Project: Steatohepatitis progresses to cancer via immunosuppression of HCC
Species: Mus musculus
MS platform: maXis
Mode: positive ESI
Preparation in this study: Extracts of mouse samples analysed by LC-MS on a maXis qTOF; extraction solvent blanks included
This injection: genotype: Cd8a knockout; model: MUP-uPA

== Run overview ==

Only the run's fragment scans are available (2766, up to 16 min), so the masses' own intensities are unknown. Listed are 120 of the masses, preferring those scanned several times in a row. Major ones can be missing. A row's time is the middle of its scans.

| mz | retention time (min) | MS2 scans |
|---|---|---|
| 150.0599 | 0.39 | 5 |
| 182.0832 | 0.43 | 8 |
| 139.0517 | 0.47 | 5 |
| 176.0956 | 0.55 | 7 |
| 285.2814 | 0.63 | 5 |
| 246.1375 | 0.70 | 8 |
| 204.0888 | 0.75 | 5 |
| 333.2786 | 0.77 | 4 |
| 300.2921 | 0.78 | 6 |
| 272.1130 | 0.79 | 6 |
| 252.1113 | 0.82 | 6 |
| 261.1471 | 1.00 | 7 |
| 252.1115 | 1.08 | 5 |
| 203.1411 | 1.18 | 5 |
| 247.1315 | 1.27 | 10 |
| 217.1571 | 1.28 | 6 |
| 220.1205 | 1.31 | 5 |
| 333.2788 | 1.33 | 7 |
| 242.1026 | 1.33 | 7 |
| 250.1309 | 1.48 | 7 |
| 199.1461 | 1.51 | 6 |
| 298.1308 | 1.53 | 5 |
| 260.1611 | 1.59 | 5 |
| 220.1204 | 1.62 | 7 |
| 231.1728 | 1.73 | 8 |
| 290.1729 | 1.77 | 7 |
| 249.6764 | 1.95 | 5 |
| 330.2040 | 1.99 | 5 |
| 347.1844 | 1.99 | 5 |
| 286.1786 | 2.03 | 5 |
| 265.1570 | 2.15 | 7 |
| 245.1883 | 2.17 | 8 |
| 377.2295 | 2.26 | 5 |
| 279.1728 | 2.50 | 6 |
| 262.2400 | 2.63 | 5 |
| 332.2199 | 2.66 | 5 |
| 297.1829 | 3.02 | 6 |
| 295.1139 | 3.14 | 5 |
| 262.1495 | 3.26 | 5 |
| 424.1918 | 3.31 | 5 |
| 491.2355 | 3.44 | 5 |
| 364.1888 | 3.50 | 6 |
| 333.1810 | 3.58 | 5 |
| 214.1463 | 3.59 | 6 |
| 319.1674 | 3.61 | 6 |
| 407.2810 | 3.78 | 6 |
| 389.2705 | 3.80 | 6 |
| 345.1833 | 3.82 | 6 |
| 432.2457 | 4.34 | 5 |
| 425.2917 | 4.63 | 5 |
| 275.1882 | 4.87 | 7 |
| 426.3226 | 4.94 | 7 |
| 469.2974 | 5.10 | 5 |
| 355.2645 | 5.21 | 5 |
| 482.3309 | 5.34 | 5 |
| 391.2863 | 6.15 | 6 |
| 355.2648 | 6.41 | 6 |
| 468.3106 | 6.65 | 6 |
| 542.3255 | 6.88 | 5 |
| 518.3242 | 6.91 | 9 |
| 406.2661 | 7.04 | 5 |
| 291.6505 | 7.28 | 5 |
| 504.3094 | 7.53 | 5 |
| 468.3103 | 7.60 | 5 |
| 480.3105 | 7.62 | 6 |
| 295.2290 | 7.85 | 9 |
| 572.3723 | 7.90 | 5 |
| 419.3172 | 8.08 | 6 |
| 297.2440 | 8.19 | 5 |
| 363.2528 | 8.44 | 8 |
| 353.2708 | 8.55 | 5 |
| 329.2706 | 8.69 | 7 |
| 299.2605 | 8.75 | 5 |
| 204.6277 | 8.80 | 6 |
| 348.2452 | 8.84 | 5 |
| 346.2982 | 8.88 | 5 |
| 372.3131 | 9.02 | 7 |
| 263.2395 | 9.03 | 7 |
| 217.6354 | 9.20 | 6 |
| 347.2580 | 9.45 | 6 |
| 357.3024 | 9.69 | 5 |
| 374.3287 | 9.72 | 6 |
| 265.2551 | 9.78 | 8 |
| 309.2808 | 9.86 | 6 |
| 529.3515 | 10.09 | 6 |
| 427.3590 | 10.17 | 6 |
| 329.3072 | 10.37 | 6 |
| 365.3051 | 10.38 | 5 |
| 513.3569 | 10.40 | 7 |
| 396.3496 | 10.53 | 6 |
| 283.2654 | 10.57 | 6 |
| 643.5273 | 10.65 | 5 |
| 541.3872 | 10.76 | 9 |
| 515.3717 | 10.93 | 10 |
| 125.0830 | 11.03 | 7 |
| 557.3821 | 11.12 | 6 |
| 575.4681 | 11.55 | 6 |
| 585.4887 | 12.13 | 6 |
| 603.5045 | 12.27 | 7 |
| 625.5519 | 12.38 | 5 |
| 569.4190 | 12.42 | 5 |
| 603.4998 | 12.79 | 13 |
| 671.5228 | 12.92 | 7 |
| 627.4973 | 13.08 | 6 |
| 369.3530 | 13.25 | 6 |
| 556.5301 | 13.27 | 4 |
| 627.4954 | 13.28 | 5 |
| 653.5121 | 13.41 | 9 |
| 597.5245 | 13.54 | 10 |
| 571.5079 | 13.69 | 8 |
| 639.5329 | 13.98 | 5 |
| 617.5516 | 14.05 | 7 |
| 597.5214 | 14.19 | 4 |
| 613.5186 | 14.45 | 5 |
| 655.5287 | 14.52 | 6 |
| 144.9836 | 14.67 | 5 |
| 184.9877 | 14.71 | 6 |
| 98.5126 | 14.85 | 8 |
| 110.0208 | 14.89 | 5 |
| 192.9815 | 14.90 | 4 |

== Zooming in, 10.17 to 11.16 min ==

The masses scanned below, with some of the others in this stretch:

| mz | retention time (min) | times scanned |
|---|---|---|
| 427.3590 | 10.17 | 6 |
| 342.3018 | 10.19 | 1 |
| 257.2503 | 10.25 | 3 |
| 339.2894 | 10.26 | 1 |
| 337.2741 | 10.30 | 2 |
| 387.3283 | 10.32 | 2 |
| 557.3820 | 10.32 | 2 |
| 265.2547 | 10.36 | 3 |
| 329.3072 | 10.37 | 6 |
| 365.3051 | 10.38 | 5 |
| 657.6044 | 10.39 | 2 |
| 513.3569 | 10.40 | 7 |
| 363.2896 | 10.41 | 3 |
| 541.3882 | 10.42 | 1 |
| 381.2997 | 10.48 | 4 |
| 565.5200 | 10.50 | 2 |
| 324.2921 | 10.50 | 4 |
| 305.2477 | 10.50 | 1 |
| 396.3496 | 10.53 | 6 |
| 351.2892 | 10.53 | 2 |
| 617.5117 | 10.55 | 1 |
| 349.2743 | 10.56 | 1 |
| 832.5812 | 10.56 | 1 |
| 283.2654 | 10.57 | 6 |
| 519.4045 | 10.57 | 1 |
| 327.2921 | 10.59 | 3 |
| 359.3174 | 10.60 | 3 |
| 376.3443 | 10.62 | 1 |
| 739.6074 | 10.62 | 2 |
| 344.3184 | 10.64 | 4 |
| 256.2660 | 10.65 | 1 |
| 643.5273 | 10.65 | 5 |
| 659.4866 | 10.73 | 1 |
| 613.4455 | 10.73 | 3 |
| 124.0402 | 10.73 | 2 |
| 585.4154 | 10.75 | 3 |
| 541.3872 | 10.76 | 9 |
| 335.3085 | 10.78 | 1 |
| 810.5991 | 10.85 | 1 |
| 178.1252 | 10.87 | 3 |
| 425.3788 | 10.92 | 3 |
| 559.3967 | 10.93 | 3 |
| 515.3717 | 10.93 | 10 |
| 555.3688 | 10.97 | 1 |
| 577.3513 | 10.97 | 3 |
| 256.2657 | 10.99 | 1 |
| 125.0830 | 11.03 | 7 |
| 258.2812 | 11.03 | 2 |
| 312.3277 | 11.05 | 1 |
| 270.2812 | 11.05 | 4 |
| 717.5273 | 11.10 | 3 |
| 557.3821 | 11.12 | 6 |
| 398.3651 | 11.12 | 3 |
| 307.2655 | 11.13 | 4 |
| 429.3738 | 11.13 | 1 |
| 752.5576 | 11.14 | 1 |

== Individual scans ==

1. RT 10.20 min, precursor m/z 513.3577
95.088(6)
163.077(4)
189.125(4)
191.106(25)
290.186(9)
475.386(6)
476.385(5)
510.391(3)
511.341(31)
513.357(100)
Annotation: Best ion formula, uncertain: C30H50NaO5+. A better scan would help confirm this.

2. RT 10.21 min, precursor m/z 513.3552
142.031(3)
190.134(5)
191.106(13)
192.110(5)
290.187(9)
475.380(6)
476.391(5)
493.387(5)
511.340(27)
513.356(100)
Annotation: Best ion formula, uncertain: C30H50NaO5+. A better scan would help confirm this.

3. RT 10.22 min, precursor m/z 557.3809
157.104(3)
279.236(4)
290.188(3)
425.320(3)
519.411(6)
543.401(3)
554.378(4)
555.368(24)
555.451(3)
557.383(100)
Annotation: Best ion formula, uncertain: C32H54NaO6+. A better scan would help confirm this.

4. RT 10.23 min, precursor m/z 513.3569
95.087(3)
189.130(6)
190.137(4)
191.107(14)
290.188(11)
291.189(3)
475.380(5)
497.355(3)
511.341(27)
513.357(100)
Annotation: Best ion formula, uncertain: C30H50NaO5+. A better scan would help confirm this. (p = 0.83).
Assigned peaks: 513.357 precursor | 189.130 C13H17O+ | 95.087 C7H11+

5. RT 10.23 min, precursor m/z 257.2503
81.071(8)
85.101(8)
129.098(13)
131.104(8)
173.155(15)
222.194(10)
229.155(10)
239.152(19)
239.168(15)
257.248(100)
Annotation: Composition C16H33O2+; not identified further. A better scan would help confirm this.

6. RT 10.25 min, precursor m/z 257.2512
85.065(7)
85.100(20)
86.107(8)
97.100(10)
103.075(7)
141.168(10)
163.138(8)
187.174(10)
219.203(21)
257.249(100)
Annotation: Composition C16H33O2+; not identified further. A better scan would help confirm this.

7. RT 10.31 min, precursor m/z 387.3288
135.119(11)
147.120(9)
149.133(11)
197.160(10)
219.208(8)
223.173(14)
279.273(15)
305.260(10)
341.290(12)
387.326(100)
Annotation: Best ion formula, uncertain: C26H43O2+. (p = 0.59).
Possible structures for C26H42O2 [M+H]+ (probability): 13% COC(=O)CCC(C)C1CCC2C3CCC4CC(C)CCC4(C)C3=CCC12C | 9% CC(=O)CCCC(C)C1CCC2C3CC=C4CC(O)CCC4(C)C3CCC12C | 8% CC(=O)CCC(C)C1CCC2C3CC=C4CC(C)(O)CCC4(C)C3CCC12C | 6% CCC(=O)CCC(C)C1CCC2C3CC=C4CC(O)CCC4(C)C3CCC12C | 64% none of these
Assigned peaks: 387.326 precursor | 341.290 C24H37O+ (C2H6O lost) | 279.273 C19H35O+ (C7H8O lost) | 223.173 C14H23O2+ (C12H20 lost) | 149.133 C11H17+ | 135.119 C10H15+

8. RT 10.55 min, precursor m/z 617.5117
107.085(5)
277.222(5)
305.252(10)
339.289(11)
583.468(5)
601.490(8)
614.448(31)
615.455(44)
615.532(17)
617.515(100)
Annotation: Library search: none. Formula: undetermined.

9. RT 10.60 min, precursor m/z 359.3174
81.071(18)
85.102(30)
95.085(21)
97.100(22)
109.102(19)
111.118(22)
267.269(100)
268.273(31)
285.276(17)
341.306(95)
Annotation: A weak lead: MG 18:0, C21H42O4, [M+H]+. (p = 0.64).
Assigned peaks: 341.306 C21H41O3+ (H2O lost) | 267.269 C18H35O+ (C3H8O3 lost) | 111.118 C8H15+ | 109.102 C8H13+ | 95.085 C7H11+ | 85.102 C6H13+ | 81.071 C6H9+

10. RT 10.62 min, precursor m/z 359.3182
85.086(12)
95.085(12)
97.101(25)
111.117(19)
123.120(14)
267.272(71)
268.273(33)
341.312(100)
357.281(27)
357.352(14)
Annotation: Likely formula C21H42O4 ([M+H]+, ion C21H43O4+). (p = 0.82).
Assigned peaks: 341.312 C21H41O3+ (H2O lost) | 267.272 C18H35O+ (C3H8O3 lost) | 111.117 C8H15+ | 97.101 C7H13+ | 95.085 C7H11+

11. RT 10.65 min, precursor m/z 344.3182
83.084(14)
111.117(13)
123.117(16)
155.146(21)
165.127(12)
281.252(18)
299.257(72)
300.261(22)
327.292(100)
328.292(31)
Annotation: Best ion formula, uncertain: C20H42NO3+. (p = 0.84).
Assigned peaks: 327.292 C20H39O3+ (NH3 lost) | 299.257 C18H35O3+ (C2H7N lost) | 281.252 C18H33O2+ | 165.127 C11H17O+ | 123.117 C9H15+ | 111.117 C8H15+

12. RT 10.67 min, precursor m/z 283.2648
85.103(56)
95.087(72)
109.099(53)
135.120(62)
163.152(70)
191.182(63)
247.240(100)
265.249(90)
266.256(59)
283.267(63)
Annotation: Composition C18H35O2+; not identified further. Much of the strong signal is not assigned to this ion.

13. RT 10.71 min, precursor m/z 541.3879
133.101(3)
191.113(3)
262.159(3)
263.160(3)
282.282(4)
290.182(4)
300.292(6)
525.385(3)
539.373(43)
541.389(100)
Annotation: Best ion formula, uncertain: C34H53O5+. A better scan would help confirm this.

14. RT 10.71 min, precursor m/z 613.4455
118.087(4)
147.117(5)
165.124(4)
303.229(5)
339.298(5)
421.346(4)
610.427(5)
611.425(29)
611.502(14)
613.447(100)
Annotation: Best ion formula, uncertain: C38H61O6+. A better scan would help confirm this.

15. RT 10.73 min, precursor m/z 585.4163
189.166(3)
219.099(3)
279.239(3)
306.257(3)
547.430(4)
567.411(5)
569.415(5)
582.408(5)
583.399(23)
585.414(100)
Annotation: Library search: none. Formula: undetermined. Losses from the precursor: H2O to 567.411.

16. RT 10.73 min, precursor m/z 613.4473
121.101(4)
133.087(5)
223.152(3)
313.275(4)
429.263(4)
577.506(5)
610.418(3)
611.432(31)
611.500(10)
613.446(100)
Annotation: Best ion formula, uncertain: C38H61O6+. A better scan would help confirm this.

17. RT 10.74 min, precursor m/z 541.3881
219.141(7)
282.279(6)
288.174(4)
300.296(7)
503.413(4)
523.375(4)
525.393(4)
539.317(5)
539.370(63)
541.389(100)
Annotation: Best ion formula, uncertain: C34H53O5+. A better scan would help confirm this.

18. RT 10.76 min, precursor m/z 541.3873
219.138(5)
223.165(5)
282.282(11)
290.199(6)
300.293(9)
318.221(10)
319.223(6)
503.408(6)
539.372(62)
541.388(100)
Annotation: Best ion formula, uncertain: C34H53O5+. A better scan would help confirm this.

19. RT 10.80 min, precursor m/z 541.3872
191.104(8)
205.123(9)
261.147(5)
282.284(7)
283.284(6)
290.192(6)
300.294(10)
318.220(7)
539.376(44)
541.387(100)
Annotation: Best ion formula, uncertain: C34H53O5+. A better scan would help confirm this.

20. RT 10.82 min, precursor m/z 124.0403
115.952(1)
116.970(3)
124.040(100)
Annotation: Best ion formula, uncertain: C6H6NO2+. A better scan would help confirm this.

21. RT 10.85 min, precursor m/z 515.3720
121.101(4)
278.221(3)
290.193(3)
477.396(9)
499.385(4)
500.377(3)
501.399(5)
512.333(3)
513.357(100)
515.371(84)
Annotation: Best ion formula, uncertain: C30H52NaO5+. A better scan would help confirm this.

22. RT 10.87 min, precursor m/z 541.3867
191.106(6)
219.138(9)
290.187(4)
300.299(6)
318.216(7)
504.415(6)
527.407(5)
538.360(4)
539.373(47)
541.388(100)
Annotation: Best ion formula, uncertain: C34H53O5+. A better scan would help confirm this.

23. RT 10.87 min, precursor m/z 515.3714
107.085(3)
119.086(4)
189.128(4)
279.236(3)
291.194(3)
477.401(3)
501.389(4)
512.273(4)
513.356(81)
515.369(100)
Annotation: Best ion formula, uncertain: C30H52NaO5+. A better scan would help confirm this.

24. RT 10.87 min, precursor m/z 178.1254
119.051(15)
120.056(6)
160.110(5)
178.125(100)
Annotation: Composition C11H16NO+; not identified further. A better scan would help confirm this. (p = 0.94).
Assigned peaks: 178.125 precursor | 119.051 C8H7O+ (C3H9N lost)

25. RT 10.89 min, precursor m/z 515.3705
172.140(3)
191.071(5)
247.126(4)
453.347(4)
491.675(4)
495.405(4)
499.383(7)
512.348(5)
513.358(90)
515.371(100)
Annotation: Best ion formula, uncertain: C30H52NaO5+. A better scan would help confirm this.

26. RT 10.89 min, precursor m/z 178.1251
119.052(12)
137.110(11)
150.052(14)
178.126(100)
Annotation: Composition C11H16NO+; not identified further. A better scan would help confirm this.

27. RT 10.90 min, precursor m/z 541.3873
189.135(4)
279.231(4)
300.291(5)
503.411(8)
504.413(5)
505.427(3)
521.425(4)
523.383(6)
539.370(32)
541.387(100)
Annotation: Best ion formula, uncertain: C34H53O5+. A better scan would help confirm this.

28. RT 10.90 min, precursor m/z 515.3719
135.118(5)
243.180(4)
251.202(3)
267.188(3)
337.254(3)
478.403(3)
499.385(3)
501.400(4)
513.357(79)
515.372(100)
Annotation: Best ion formula, uncertain: C30H52NaO5+. A better scan would help confirm this.

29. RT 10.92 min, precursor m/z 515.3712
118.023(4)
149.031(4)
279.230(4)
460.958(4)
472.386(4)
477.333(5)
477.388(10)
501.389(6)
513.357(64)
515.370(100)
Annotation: Best ion formula, uncertain: C30H52NaO5+. A better scan would help confirm this.

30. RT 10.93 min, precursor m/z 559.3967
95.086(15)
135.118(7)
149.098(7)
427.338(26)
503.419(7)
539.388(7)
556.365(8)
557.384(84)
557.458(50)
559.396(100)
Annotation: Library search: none. Formula: undetermined.

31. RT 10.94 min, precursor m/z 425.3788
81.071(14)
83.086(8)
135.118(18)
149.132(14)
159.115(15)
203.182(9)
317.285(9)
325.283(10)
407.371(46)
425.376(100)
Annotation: Best ion formula, uncertain: C30H49O+.

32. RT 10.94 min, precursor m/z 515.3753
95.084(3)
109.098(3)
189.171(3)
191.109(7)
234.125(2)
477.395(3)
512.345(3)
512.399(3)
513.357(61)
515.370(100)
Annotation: Best ion formula, uncertain: C30H52NaO5+. A better scan would help confirm this.

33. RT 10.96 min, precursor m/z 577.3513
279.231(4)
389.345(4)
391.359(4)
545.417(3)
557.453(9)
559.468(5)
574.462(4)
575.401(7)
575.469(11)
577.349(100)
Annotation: Best ion formula, uncertain: C34H50NaO6+. This ion alone may not settle the call.

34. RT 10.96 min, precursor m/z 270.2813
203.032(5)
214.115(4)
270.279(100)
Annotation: Best ion formula, uncertain: C17H36NO+. A better scan would help confirm this.

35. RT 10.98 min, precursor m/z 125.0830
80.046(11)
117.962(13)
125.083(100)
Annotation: Best ion formula, uncertain: C5H9N4+. A better scan would help confirm this.

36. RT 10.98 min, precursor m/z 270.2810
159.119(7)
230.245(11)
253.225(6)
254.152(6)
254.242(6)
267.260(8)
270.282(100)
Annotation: Best ion formula, uncertain: C17H36NO+. A better scan would help confirm this.

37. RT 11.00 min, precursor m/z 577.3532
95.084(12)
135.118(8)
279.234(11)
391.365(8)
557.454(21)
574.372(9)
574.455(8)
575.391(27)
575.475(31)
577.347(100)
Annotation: Composition C34H50NaO6+; not identified further. This ion alone may not settle the call.

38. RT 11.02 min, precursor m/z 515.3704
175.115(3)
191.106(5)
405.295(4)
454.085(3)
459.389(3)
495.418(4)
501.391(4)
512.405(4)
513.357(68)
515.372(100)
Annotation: Best ion formula, uncertain: C30H52NaO5+. A better scan would help confirm this.

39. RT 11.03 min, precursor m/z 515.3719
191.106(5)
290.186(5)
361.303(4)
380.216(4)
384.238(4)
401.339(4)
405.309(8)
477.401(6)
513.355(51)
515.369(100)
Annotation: Best ion formula, uncertain: C30H52NaO5+. A better scan would help confirm this.

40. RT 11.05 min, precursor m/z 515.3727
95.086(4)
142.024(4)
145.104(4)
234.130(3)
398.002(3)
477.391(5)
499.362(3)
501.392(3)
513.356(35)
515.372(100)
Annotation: Best ion formula, uncertain: C30H52NaO5+. A better scan would help confirm this.

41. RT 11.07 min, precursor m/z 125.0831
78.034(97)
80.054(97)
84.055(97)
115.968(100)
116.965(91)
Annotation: Best ion formula, uncertain: C5H9N4+. A better scan would help confirm this.

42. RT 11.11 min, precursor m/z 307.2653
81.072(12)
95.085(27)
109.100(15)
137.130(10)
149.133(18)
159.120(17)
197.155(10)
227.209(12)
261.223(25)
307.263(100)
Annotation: A weak lead: FA 18:3 ethyl ester, C20H34O2, [M+H]+.

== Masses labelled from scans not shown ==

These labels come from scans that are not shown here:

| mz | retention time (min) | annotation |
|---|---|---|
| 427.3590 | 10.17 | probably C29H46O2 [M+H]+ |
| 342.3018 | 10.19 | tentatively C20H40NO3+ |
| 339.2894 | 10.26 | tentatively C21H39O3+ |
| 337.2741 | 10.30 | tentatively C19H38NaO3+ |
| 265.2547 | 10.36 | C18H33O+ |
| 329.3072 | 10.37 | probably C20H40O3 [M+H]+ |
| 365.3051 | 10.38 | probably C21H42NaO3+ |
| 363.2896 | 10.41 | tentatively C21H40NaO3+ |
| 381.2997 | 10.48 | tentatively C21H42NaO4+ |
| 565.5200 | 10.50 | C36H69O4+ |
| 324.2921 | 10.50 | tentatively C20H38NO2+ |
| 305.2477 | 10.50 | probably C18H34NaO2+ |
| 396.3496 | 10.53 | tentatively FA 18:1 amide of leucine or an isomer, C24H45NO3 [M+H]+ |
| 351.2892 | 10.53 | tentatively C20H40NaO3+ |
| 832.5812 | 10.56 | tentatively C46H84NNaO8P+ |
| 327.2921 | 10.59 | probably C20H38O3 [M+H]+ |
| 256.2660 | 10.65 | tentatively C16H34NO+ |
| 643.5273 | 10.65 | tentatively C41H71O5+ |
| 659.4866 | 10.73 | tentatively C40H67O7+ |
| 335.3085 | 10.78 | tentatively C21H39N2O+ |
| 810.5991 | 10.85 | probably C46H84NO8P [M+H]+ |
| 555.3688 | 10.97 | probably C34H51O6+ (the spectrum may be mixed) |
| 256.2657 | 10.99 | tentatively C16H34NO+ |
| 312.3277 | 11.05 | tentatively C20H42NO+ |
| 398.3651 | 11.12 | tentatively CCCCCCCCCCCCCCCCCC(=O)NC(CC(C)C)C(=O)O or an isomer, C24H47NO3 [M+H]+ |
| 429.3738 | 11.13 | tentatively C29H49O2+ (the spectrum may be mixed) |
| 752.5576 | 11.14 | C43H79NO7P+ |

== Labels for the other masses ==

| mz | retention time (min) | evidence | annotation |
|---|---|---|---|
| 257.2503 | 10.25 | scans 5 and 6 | probably C16H33O2+ |
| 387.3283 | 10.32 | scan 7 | tentatively C26H43O2+ |
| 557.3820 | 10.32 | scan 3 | tentatively C32H54NaO6+ |
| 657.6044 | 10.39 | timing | probably [2M+H]+ of the molecule that gives 329.3072 (C20H40O3) |
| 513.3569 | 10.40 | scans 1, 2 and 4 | tentatively C30H50NaO5+ |
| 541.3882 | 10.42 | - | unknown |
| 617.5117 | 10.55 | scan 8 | unknown |
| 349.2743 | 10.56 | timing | probably [M+Na]+ of the molecule that gives 327.2921 (C20H38O3) |
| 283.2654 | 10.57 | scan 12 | probably C18H35O2+ (the spectrum may be mixed) |
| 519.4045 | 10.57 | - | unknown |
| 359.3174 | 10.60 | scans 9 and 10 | tentatively MG 18:0, C21H42O4 [M+H]+ |
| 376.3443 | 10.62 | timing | probably [M+NH4]+ of the molecule that gives 359.3174 (tentatively MG 18:0) |
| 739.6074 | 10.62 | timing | probably [2M+Na]+ of the molecule that gives 359.3174 (tentatively MG 18:0) |
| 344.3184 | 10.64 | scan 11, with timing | probably [M+NH4]+ of the molecule that gives 327.2921 (C20H38O3) |
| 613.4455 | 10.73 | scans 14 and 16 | tentatively C38H61O6+ |
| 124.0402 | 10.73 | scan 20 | tentatively C6H6NO2+ |
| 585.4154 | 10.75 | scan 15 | unknown |
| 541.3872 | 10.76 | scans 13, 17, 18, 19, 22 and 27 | tentatively C34H53O5+ |
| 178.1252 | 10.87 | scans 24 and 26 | probably C11H16NO+ |
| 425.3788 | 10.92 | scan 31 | tentatively C30H49O+ |
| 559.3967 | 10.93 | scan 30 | unknown |
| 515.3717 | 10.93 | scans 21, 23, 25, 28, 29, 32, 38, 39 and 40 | tentatively C30H52NaO5+ |
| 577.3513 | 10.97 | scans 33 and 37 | tentatively C34H50NaO6+ |
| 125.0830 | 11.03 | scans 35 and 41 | tentatively C5H9N4+ |
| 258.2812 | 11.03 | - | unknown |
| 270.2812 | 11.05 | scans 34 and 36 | tentatively C17H36NO+ |
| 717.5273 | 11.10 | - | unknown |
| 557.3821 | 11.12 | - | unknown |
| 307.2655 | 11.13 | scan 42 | tentatively FA 18:3 ethyl ester, C20H34O2 [M+H]+ |

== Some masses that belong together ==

- At 10.37 min, 2 masses probably come from one molecule, C20H40O3: 329.3072 [M+H]+ and 657.6044 [2M+H]+.
- At 10.59 min, 3 masses probably come from one molecule, C20H38O3: 327.2921 [M+H]+, 349.2743 [M+Na]+ and 344.3184 [M+NH4]+.
- At 10.60 min, 3 masses probably come from one molecule, tentatively MG 18:0 (C21H42O4): 359.3174 [M+H]+, 376.3443 [M+NH4]+ and 739.6074 [2M+Na]+.